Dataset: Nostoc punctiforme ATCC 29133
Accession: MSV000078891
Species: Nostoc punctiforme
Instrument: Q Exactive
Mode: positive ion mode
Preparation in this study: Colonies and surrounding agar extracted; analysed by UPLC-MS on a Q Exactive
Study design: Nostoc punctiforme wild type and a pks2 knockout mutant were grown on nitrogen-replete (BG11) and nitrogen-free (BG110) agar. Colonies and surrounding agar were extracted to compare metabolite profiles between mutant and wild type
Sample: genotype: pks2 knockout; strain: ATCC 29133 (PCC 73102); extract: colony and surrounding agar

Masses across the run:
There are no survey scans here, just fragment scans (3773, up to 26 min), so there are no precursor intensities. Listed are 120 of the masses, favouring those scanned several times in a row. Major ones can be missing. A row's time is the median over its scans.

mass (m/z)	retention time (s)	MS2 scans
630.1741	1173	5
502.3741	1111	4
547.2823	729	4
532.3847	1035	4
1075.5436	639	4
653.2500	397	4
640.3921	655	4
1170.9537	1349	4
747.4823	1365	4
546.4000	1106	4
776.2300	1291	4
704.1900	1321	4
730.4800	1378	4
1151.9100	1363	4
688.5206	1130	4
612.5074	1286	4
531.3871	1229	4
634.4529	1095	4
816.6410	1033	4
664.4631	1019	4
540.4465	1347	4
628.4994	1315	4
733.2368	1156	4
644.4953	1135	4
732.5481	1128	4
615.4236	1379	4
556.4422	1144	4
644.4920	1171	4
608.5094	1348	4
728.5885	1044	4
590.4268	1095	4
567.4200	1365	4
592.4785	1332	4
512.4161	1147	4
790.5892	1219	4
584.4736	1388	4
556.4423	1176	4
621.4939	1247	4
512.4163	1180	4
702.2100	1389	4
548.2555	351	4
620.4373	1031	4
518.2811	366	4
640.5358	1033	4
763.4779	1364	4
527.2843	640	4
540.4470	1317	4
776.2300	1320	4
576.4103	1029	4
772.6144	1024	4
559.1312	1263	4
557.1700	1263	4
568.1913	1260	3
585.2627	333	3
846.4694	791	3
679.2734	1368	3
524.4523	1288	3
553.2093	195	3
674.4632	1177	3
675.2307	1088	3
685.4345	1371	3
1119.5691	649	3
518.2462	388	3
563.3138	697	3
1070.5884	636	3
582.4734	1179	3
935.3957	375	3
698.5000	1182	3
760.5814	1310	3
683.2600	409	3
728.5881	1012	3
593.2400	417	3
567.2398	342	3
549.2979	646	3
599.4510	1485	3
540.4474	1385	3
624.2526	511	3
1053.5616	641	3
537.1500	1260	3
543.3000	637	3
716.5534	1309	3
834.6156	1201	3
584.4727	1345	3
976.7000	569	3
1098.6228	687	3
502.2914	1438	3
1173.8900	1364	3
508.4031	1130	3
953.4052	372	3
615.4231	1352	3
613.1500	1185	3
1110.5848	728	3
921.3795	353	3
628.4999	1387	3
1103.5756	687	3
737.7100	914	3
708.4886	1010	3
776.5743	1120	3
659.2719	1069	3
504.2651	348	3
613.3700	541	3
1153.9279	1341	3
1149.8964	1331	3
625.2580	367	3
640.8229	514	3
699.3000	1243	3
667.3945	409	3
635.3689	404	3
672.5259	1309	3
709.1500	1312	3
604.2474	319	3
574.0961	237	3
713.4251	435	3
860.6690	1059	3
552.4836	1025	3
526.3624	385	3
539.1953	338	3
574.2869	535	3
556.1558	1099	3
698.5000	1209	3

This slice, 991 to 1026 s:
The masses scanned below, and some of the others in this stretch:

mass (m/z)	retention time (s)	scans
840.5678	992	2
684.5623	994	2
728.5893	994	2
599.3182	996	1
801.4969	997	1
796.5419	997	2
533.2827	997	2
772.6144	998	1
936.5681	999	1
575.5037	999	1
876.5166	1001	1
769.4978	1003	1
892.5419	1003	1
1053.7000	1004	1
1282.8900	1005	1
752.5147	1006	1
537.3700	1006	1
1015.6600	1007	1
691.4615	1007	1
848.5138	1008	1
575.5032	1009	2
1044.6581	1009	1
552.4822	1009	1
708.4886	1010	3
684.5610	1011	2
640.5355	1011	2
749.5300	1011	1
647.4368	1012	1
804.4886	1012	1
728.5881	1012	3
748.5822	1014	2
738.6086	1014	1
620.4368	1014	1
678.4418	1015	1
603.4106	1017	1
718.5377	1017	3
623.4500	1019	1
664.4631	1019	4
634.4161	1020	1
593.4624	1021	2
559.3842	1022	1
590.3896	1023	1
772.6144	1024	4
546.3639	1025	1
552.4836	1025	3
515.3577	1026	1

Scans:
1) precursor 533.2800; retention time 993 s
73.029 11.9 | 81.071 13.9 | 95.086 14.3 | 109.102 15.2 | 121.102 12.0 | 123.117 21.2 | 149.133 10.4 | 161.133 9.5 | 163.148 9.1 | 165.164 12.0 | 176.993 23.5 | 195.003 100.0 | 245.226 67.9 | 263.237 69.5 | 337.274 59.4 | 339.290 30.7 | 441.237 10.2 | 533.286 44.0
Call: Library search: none. No confident formula. By mass alone: 165.164 C12H21+, 163.148 C12H19+, 149.133 C11H17+, 123.117 C9H15+, 121.102 C9H13+, 109.102 C8H13+, 95.086 C7H11+, 81.071 C6H9+, 73.029 C3H5O2+.

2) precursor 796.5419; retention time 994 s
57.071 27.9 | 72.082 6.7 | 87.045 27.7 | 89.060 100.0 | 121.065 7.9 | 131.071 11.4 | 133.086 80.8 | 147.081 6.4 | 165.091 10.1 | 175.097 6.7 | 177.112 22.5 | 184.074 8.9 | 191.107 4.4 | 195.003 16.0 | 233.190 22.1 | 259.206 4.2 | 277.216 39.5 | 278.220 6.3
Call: Ion C40H78NO14+, likely [M+NH4]+ of C40H74O14; structure open. Confidence 0.97. Likely class: Benzene and substituted derivatives.
Structure candidates for C40H74O14 [M+NH4]+, most likely first: Triton X-100.13, CC(C)(C)CC(C)(C)c1ccc(OCCOCCOCCOCCOCCOCCOCCOCCOCCOCCOCCOCCOCCO)cc1: 0.48; CCCCCCCCc1ccc(OCCOCCOCCOCCOCCOCCOCCOCCOCCOCCOCCOCCOCCO)cc1: 0.15; something else: 0.37
Peak assignments: 57.071: C4H9+; 87.045: C4H7O2+; 89.060: C4H9O2+; 121.065: C8H9O+; 131.071: C6H11O3+; 133.086: C6H13O3+; 147.081: C10H11O+; 165.091: C10H13O2+; 175.097: C8H15O4+; 177.112: C8H17O4+; 191.107: C12H15O2+; 233.190: C16H25O+; 259.206: C18H27O+; 277.216: C18H29O2+

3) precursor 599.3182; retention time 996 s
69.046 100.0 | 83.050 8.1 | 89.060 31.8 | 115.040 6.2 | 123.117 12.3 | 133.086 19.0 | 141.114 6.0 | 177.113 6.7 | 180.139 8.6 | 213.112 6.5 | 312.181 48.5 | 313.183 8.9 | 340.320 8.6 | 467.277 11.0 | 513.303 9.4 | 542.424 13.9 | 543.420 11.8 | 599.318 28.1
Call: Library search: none. No confident formula. Neutral losses: C5H8O4 to 467.277. By mass alone: 123.117 C9H15+, 115.040 C5H7O3+, 89.060 C4H9O2+, 69.046 C3H5N2+. Often a marker: 89.060 (polyethylene glycol unit); isomers are possible.

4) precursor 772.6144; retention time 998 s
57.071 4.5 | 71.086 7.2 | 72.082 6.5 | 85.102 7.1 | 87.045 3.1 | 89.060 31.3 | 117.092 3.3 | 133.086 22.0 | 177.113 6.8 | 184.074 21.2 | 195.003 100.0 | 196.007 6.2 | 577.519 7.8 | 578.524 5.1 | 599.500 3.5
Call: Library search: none. No confident formula. By mass alone: 89.060 C4H9O2+, 85.102 C6H13+, 72.082 C4H10N+, 71.086 C5H11+. Often a marker: 89.060 (polyethylene glycol unit); isomers are possible.

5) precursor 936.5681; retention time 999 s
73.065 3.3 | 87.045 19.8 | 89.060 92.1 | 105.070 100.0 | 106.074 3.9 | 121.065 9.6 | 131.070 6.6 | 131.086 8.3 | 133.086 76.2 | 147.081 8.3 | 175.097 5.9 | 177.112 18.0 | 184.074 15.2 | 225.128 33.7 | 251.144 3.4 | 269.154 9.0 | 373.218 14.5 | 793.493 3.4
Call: Best ion formula, uncertain: C50H82NO15+. Confidence 0.53.
Peak assignments: 87.045: C4H7O2+; 89.060: C4H9O2+; 105.070: C8H9+; 121.065: C8H9O+; 131.070: C6H11O3+; 131.086: C10H11+; 133.086: C6H13O3+; 147.081: C10H11O+; 175.097: C8H15O4+; 177.112: C8H17O4+; 225.128: C16H17O+; 269.154: C18H21O2+; 373.218: C26H29O2+

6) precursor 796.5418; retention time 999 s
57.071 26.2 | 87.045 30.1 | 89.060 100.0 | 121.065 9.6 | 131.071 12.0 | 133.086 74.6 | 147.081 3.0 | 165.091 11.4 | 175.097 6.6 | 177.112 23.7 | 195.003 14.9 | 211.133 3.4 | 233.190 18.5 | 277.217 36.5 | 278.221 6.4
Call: Ion C40H78NO14+, likely [M+NH4]+ of C40H74O14; structure open. Confidence 0.97. Likely class: Benzene and substituted derivatives.
Structure candidates for C40H74O14 [M+NH4]+, most likely first: Triton X-100.13, CC(C)(C)CC(C)(C)c1ccc(OCCOCCOCCOCCOCCOCCOCCOCCOCCOCCOCCOCCOCCO)cc1: 0.48; CCCCCCCCc1ccc(OCCOCCOCCOCCOCCOCCOCCOCCOCCOCCOCCOCCOCCO)cc1: 0.15; something else: 0.37
Peak assignments: 57.071: C4H9+; 87.045: C4H7O2+; 89.060: C4H9O2+; 121.065: C8H9O+; 131.071: C6H11O3+; 133.086: C6H13O3+; 165.091: C10H13O2+; 175.097: C8H15O4+; 177.112: C8H17O4+; 233.190: C16H25O+; 277.217: C18H29O2+

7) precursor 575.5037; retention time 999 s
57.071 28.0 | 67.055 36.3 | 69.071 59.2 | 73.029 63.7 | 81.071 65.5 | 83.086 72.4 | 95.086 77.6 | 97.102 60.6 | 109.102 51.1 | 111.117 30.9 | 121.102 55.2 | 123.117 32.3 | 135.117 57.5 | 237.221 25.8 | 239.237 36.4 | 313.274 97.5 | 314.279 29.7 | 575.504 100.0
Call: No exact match. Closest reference: DG 34:1 ([M+H-H2O]+ 577.5190), shifted by -2.0157 (-H2). (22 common, 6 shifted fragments) That gives C37H67O4+. The scaffold is a hypothesis.
Peak assignments: 57.071: C4H9+; 67.055: C5H7+; 69.071: C5H9+; 73.029: C3H5O2+; 81.071: C6H9+; 83.086: C6H11+; 95.086: C7H11+; 97.102: C7H13+; 109.102: C8H13+; 111.117: C8H15+; 121.102: C9H13+; 123.117: C9H15+; 135.117: C10H15+; 237.221: C16H29O+; 239.237: C16H31O+; 575.504: precursor

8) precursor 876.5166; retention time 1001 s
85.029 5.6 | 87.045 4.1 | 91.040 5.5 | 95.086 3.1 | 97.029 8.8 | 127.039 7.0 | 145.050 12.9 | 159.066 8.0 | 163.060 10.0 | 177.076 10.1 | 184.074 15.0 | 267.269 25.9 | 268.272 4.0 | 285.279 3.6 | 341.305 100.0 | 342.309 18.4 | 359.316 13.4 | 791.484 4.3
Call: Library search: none. No confident formula. By mass alone: 91.040 C3H7O3+, 85.029 C4H5O2+.

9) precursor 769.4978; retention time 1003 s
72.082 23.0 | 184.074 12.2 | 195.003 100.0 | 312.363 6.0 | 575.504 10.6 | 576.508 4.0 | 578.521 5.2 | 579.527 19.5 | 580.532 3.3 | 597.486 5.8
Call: Ion C40H75NaO10P+, likely [M+Na]+ of C40H75O10P; structure open. Confidence 0.78. Likely class: Glycerophospholipids.
Peak assignments: 195.003: C3H9NaO6P+

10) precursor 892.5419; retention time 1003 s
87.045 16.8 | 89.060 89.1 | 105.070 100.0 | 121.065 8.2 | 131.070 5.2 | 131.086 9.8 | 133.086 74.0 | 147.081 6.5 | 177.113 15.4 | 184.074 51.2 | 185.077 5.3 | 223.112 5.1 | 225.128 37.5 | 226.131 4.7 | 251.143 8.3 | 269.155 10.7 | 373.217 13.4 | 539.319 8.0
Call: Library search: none. No confident formula. By mass alone: 131.086 C10H11+, 105.070 C8H9+, 89.060 C4H9O2+, 87.045 C4H7O2+. Often a marker: 89.060 (polyethylene glycol unit); isomers are possible.

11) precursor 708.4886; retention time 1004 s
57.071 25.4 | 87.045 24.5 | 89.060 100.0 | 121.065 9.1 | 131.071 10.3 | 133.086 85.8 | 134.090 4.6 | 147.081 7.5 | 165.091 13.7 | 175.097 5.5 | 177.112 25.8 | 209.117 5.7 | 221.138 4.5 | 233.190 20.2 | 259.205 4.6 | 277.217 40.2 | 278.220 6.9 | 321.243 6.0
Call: [M+NH4]+ of C36H66O12; best candidate, uncertain: Octoxynol-11, CC(C)(C)CC(C)(C)c1ccc(OCCOCCOCCOCCOCCOCCOCCOCCOCCOCCOCCO)cc1. Confidence 0.57.
Structure candidates for C36H66O12 [M+NH4]+, most likely first: Octoxynol-11, CC(C)(C)CC(C)(C)c1ccc(OCCOCCOCCOCCOCCOCCOCCOCCOCCOCCOCCO)cc1: 0.57; CCCCCCCCc1ccc(OCCOCCOCCOCCOCCOCCOCCOCCOCCOCCOCCO)cc1: 0.08; something else: 0.35
Peak assignments: 57.071: C4H9+; 87.045: C4H7O2+; 89.060: C4H9O2+; 121.065: C8H9O+; 131.071: C6H11O3+; 133.086: C6H13O3+; 147.081: C10H11O+; 165.091: C10H13O2+; 175.097: C8H15O4+; 177.112: C8H17O4+; 209.117: C12H17O3+; 221.138: C10H21O5+; 233.190: C16H25O+; 259.205: C18H27O+; 277.217: C18H29O2+; 321.243: C20H33O3+

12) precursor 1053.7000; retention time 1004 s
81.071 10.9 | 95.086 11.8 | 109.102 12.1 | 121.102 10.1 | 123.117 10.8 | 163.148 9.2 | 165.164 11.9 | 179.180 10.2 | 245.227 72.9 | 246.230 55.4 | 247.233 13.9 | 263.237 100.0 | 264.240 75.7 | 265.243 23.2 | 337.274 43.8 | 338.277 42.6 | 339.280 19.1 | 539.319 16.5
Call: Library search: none. No confident formula. By mass alone: 165.164 C12H21+, 163.148 C12H19+, 123.117 C9H15+, 121.102 C9H13+, 109.102 C8H13+, 95.086 C7H11+, 81.071 C6H9+.

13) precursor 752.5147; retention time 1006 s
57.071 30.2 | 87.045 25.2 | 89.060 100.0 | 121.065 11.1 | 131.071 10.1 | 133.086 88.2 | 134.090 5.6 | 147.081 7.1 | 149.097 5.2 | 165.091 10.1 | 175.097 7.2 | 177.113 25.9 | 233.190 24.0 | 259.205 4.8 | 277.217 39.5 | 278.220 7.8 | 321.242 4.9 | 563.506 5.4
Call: Likely CC(C)(C)CC(C)(C)c1ccc(OCCOCCOCCOCCOCCOCCOCCOCCOCCOCCOCCOCCO)cc1 (C38H70O13, [M+NH4]+). Confidence 0.74. Likely class: Benzene and substituted derivatives.
Structure candidates for C38H70O13 [M+NH4]+, most likely first: CC(C)(C)CC(C)(C)c1ccc(OCCOCCOCCOCCOCCOCCOCCOCCOCCOCCOCCOCCO)cc1: 0.74; CCCCCCCCc1ccc(OCCOCCOCCOCCOCCOCCOCCOCCOCCOCCOCCOCCO)cc1: 0.04; something else: 0.22
Peak assignments: 57.071: C4H9+ (piece *C(C)(C)C); 87.045: C4H7O2+; 89.060: C4H9O2+ (piece *CCOCCO); 121.065: C8H9O+; 131.071: C6H11O3+; 133.086: C6H13O3+ (piece *CCOCCOCCO); 147.081: C10H11O+; 149.097: C10H13O+; 165.091: C10H13O2+; 175.097: C8H15O4+; 177.113: C8H17O4+ (piece *CCOCCOCCOCCO); 233.190: C16H25O+ (piece *CCOc1ccc(C(C)(C)CC(C)(C)C)cc1); 259.205: C18H27O+; 277.217: C18H29O2+ (piece *CCOCCOc1ccc(C(C)(C)CC(C)(C)C)cc1); 321.242: C20H33O3+ (piece *CCOCCOCCOc1ccc(C(C)(C)CC(C)(C)C)cc1); 563.506: C36H67O4+

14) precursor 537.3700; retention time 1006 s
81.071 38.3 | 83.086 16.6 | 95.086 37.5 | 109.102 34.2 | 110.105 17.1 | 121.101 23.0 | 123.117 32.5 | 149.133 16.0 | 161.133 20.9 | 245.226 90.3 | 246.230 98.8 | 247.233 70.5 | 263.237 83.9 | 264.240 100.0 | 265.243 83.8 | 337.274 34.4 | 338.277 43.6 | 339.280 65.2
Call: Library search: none. No confident formula. By mass alone: 161.133 C12H17+, 149.133 C11H17+, 123.117 C9H15+, 121.101 C9H13+, 109.102 C8H13+, 95.086 C7H11+, 83.086 C6H11+, 81.071 C6H9+.

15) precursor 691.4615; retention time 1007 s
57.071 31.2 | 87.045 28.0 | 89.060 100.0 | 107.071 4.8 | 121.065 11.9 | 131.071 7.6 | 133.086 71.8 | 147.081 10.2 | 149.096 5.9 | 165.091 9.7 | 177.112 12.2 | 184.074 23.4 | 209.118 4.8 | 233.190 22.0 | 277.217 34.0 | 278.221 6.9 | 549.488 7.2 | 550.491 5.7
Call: Elutes with scan 11, and the two masses fit one molecule, C36H66O12, as [M+NH4]+ there and [M+H]+ here. [M+H]+ of C36H66O12; best candidate, uncertain: Octoxynol-11, CC(C)(C)CC(C)(C)c1ccc(OCCOCCOCCOCCOCCOCCOCCOCCOCCOCCOCCO)cc1. Confidence 0.52. Likely class: Benzene and substituted derivatives.
Structure candidates for C36H66O12 [M+H]+, most likely first: Octoxynol-11, CC(C)(C)CC(C)(C)c1ccc(OCCOCCOCCOCCOCCOCCOCCOCCOCCOCCOCCO)cc1: 0.52; CCCCCCCCc1ccc(OCCOCCOCCOCCOCCOCCOCCOCCOCCOCCOCCO)cc1: 0.05; something else: 0.43
Peak assignments: 57.071: C4H9+; 87.045: C4H7O2+; 89.060: C4H9O2+; 107.071: C4H11O3+; 121.065: C8H9O+; 131.071: C6H11O3+; 133.086: C6H13O3+; 147.081: C10H11O+; 149.096: C10H13O+; 165.091: C10H13O2+; 177.112: C8H17O4+; 209.118: C12H17O3+; 233.190: C16H25O+; 277.217: C18H29O2+

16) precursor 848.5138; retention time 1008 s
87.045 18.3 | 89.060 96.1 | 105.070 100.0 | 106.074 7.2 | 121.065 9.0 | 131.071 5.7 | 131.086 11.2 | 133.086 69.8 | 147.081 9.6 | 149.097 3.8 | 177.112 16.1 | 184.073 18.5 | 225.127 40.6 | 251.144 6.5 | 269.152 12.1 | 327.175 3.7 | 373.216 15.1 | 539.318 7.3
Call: Ion C46H74NO13+, likely [M+NH4]+ of C46H70O13; structure open. Confidence 0.71.
Structure candidates for C46H70O13 [M+NH4]+, most likely first: CC(OCCOCCOCCOCCOCCOCCOCCOCCOCCOCCOCCOCCOc1ccc(C(C)c2ccccc2)cc1)c1ccccc1 (in silico): 0.11; something else: 0.89
Peak assignments: 87.045: C4H7O2+; 105.070: C8H9+; 121.065: C8H9O+; 131.071: C6H11O3+; 131.086: C10H11+; 147.081: C10H11O+; 225.127: C16H17O+; 251.144: C18H19O+; 373.216: C26H29O2+

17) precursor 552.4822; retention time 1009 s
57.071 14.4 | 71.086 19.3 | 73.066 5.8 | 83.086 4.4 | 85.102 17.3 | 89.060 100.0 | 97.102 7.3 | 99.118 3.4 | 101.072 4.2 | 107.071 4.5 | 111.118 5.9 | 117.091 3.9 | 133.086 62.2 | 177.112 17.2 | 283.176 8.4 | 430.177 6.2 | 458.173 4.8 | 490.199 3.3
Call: Tentatively CCCCCCCCCCCCCCCCCCOCCOCCOCCOCCOCCOCCO or a related isomer (C30H62O7, [M+NH4]+). Confidence 0.54. Likely class: Organooxygen compounds.
Peak assignments: 57.071: C4H9+; 71.086: C5H11+; 73.066: C4H9O+; 83.086: C6H11+; 85.102: C6H13+; 97.102: C7H13+; 107.071: C4H11O3+; 111.118: C8H15+; 283.176: C12H27O7+

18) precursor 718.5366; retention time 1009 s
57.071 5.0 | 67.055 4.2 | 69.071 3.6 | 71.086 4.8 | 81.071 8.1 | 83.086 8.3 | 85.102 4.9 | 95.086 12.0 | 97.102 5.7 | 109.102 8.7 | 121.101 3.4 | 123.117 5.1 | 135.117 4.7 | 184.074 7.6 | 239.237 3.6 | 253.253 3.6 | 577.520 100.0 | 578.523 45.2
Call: The ion is C39H77NO8P+. Confidence 1.00. Likely class: Glycerophospholipids.
Peak assignments: 57.071: C4H9+; 67.055: C5H7+; 71.086: C5H11+; 81.071: C6H9+; 83.086: C6H11+; 85.102: C6H13+; 95.086: C7H11+; 97.102: C7H13+; 109.102: C8H13+; 123.117: C9H15+; 135.117: C10H15+; 184.074: C5H15NO4P+; 577.520: C37H69O4+

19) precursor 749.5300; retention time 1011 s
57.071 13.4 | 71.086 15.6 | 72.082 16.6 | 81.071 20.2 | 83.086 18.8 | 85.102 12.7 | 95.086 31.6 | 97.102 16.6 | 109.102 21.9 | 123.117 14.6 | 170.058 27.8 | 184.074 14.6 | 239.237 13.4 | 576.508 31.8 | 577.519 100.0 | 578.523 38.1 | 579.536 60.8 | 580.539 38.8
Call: Best ion formula, uncertain: C40H78O10P+. Confidence 0.65.
Peak assignments: 57.071: C4H9+; 71.086: C5H11+; 81.071: C6H9+; 83.086: C6H11+; 85.102: C6H13+; 95.086: C7H11+; 97.102: C7H13+; 109.102: C8H13+; 123.117: C9H15+; 170.058: C8H10O4+•; 239.237: C16H31O+; 577.519: C37H69O4+; 579.536: C37H71O4+

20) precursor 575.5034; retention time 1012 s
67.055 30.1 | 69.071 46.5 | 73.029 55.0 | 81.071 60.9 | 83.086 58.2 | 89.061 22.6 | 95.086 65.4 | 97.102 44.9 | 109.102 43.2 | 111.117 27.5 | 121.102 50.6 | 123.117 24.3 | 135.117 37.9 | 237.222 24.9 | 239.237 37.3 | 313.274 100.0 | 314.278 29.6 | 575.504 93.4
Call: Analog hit: DG 34:1 | [M+H-H2O]+ | delta -2.0157 | -H2. 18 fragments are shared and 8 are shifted. Ion formula C37H67O4+. Treat the relationship as a lead only.
Peak assignments: 67.055: C5H7+; 69.071: C5H9+; 73.029: C3H5O2+; 81.071: C6H9+; 83.086: C6H11+; 95.086: C7H11+; 97.102: C7H13+; 109.102: C8H13+; 111.117: C8H15+; 121.102: C9H13+; 123.117: C9H15+; 135.117: C10H15+; 237.222: C16H29O+; 239.237: C16H31O+; 575.504: precursor

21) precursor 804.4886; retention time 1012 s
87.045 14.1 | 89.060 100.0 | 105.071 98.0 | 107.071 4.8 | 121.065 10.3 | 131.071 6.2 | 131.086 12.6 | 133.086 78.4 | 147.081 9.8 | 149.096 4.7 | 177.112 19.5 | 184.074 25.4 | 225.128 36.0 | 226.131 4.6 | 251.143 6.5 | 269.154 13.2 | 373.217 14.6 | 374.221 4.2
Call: Ion C44H70NO12+, likely [M+NH4]+ of C44H66O12; structure open. Confidence 0.71.
Peak assignments: 87.045: C4H7O2+; 105.071: C8H9+; 107.071: C4H11O3+; 121.065: C8H9O+; 131.071: C6H11O3+; 131.086: C10H11+; 147.081: C10H11O+; 149.096: C10H13O+; 225.128: C16H17O+; 251.143: C18H19O+; 269.154: C18H21O2+; 373.217: C26H29O2+

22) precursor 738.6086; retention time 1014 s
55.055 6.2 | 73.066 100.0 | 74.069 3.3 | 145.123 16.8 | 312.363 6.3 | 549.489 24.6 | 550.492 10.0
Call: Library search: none. No confident formula. By mass alone: 73.066 C4H9O+, 55.055 C4H7+.

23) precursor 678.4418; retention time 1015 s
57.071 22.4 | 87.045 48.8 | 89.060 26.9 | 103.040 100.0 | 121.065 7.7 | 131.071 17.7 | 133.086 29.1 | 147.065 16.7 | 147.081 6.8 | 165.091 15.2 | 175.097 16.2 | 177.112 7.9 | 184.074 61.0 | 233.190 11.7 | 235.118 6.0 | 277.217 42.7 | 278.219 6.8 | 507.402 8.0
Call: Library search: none. No confident formula. By mass alone: 103.040 C4H7O3+, 89.060 C4H9O2+, 87.045 C4H7O2+, 57.071 C4H9+. Often a marker: 89.060 (polyethylene glycol unit); isomers are possible.

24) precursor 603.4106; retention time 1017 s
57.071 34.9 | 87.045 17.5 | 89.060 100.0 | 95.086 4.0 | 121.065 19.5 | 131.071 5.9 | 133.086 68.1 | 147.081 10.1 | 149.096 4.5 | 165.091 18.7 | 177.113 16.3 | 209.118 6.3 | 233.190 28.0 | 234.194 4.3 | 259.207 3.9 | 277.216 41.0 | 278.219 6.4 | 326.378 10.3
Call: [M+H]+ of C32H58O10; best candidate, uncertain: Igepal CA, CC(C)(C)CC(C)(C)c1ccc(OCCOCCOCCOCCOCCOCCOCCOCCOCCO)cc1. Confidence 0.57. Likely class: Benzene and substituted derivatives.
Structure candidates for C32H58O10 [M+H]+, most likely first: Igepal CA, CC(C)(C)CC(C)(C)c1ccc(OCCOCCOCCOCCOCCOCCOCCOCCOCCO)cc1: 0.57; something else: 0.43
Peak assignments: 57.071: C4H9+; 87.045: C4H7O2+; 89.060: C4H9O2+; 95.086: C7H11+; 121.065: C8H9O+; 131.071: C6H11O3+; 133.086: C6H13O3+; 147.081: C10H11O+; 149.096: C10H13O+; 165.091: C10H13O2+; 177.113: C8H17O4+; 209.118: C12H17O3+; 233.190: C16H25O+; 277.216: C18H29O2+

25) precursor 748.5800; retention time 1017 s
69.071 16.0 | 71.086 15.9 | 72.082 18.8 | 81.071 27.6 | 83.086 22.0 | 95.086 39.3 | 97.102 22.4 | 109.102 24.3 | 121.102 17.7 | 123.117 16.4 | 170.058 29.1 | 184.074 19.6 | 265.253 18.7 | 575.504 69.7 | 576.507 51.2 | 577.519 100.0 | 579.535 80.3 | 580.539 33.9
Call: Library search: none. No confident formula. By mass alone: 123.117 C9H15+, 121.102 C9H13+, 109.102 C8H13+, 97.102 C7H13+, 95.086 C7H11+, 83.086 C6H11+, 81.071 C6H9+, 72.082 C4H10N+, 71.086 C5H11+, 69.071 C5H9+.

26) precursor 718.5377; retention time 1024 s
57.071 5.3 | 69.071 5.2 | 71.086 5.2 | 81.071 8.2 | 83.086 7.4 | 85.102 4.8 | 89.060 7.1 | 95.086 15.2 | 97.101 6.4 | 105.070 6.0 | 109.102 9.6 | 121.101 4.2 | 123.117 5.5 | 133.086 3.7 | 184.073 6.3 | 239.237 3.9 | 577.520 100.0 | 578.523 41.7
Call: The ion is C39H77NO8P+. Confidence 1.00. Likely class: Glycerophospholipids.
Peak assignments: 57.071: C4H9+; 69.071: C5H9+; 71.086: C5H11+; 81.071: C6H9+; 83.086: C6H11+; 85.102: C6H13+; 95.086: C7H11+; 97.101: C7H13+; 105.070: C8H9+; 109.102: C8H13+; 121.101: C9H13+; 123.117: C9H15+; 184.073: C5H15NO4P+; 577.520: C37H69O4+

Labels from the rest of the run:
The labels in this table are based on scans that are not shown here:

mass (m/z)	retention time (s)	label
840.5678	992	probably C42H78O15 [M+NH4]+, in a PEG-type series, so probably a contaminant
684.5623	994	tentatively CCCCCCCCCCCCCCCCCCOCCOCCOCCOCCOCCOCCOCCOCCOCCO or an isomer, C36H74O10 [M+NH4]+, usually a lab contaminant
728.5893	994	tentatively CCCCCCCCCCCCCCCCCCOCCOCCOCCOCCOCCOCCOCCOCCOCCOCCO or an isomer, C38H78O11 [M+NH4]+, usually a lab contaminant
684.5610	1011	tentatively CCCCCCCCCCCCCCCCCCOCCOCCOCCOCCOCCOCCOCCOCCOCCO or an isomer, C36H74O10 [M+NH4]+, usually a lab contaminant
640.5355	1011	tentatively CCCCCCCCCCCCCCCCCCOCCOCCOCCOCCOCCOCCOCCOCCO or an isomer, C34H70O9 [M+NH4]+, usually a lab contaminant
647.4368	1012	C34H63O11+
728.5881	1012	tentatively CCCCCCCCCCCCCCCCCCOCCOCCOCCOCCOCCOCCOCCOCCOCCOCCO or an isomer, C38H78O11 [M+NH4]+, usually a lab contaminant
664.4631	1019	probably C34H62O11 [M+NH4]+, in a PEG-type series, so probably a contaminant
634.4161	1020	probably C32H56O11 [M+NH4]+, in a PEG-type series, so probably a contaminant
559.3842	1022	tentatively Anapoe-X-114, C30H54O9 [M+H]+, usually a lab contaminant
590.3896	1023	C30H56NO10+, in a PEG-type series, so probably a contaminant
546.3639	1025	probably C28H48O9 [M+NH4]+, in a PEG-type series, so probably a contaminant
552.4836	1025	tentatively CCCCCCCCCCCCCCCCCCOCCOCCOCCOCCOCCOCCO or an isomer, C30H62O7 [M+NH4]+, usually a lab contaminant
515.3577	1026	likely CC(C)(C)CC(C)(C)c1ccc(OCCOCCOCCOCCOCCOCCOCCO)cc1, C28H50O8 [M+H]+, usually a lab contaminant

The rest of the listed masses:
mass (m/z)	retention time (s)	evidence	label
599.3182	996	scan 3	not assigned
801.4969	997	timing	probably [M+Na]+ of the molecule that gives 796.5419 (C40H74O14), in a PEG-type series, so probably a contaminant
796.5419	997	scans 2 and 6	probably C40H74O14 [M+NH4]+, in a PEG-type series, so probably a contaminant
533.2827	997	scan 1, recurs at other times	not assigned (perhaps background, or a peak's tail)
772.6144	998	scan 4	not assigned
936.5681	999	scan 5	tentatively C50H82NO15+
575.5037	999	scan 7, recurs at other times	C37H67O4+ (perhaps background, or a peak's tail)
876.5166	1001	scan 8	not assigned
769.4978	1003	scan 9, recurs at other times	probably C40H75O10P [M+Na]+ (perhaps background, or a peak's tail)
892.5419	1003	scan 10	not assigned
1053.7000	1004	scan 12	not assigned
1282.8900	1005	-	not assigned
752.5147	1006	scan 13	likely CC(C)(C)CC(C)(C)c1ccc(OCCOCCOCCOCCOCCOCCOCCOCCOCCOCCOCCOCCO)cc1, C38H70O13 [M+NH4]+, usually a lab contaminant
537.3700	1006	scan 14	not assigned
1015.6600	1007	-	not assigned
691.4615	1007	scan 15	tentatively Octoxynol-11, C36H66O12 [M+H]+, usually a lab contaminant
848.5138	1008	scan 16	probably C46H70O13 [M+NH4]+
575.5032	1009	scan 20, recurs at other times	C37H67O4+ (perhaps background, or a peak's tail)
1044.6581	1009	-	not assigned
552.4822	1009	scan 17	tentatively CCCCCCCCCCCCCCCCCCOCCOCCOCCOCCOCCOCCO or an isomer, C30H62O7 [M+NH4]+, usually a lab contaminant
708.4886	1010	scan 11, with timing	probably [M+NH4]+ of the molecule that gives 691.4615 (tentatively Octoxynol-11), usually a lab contaminant
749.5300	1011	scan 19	tentatively C40H78O10P+
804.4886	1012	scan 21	probably C44H66O12 [M+NH4]+
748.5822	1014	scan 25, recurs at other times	not assigned (perhaps background, or a peak's tail)
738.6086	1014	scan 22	not assigned
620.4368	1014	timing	probably [M+NH4]+ of the molecule that gives 603.4106 (tentatively Igepal CA), usually a lab contaminant
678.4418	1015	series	likely an ethoxylated polymer, in a series with steps of C2H4O
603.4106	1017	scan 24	tentatively Igepal CA, C32H58O10 [M+H]+, usually a lab contaminant
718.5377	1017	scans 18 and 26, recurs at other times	C39H77NO8P+ (perhaps background, or a peak's tail)
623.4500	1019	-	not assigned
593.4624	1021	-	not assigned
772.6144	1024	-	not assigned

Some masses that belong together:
- At 997 s, 2 masses probably come from one molecule, C40H74O14, in a PEG-type series, so probably a contaminant: 796.5419 [M+NH4]+ and 801.4969 [M+Na]+.
- At 1007 s, 2 masses probably come from one molecule, tentatively Octoxynol-11 (C36H66O12), usually a lab contaminant: 691.4615 [M+H]+ and 708.4886 [M+NH4]+.
- At 1017 s, 2 masses probably come from one molecule, tentatively Igepal CA (C32H58O10), usually a lab contaminant: 603.4106 [M+H]+ and 620.4368 [M+NH4]+.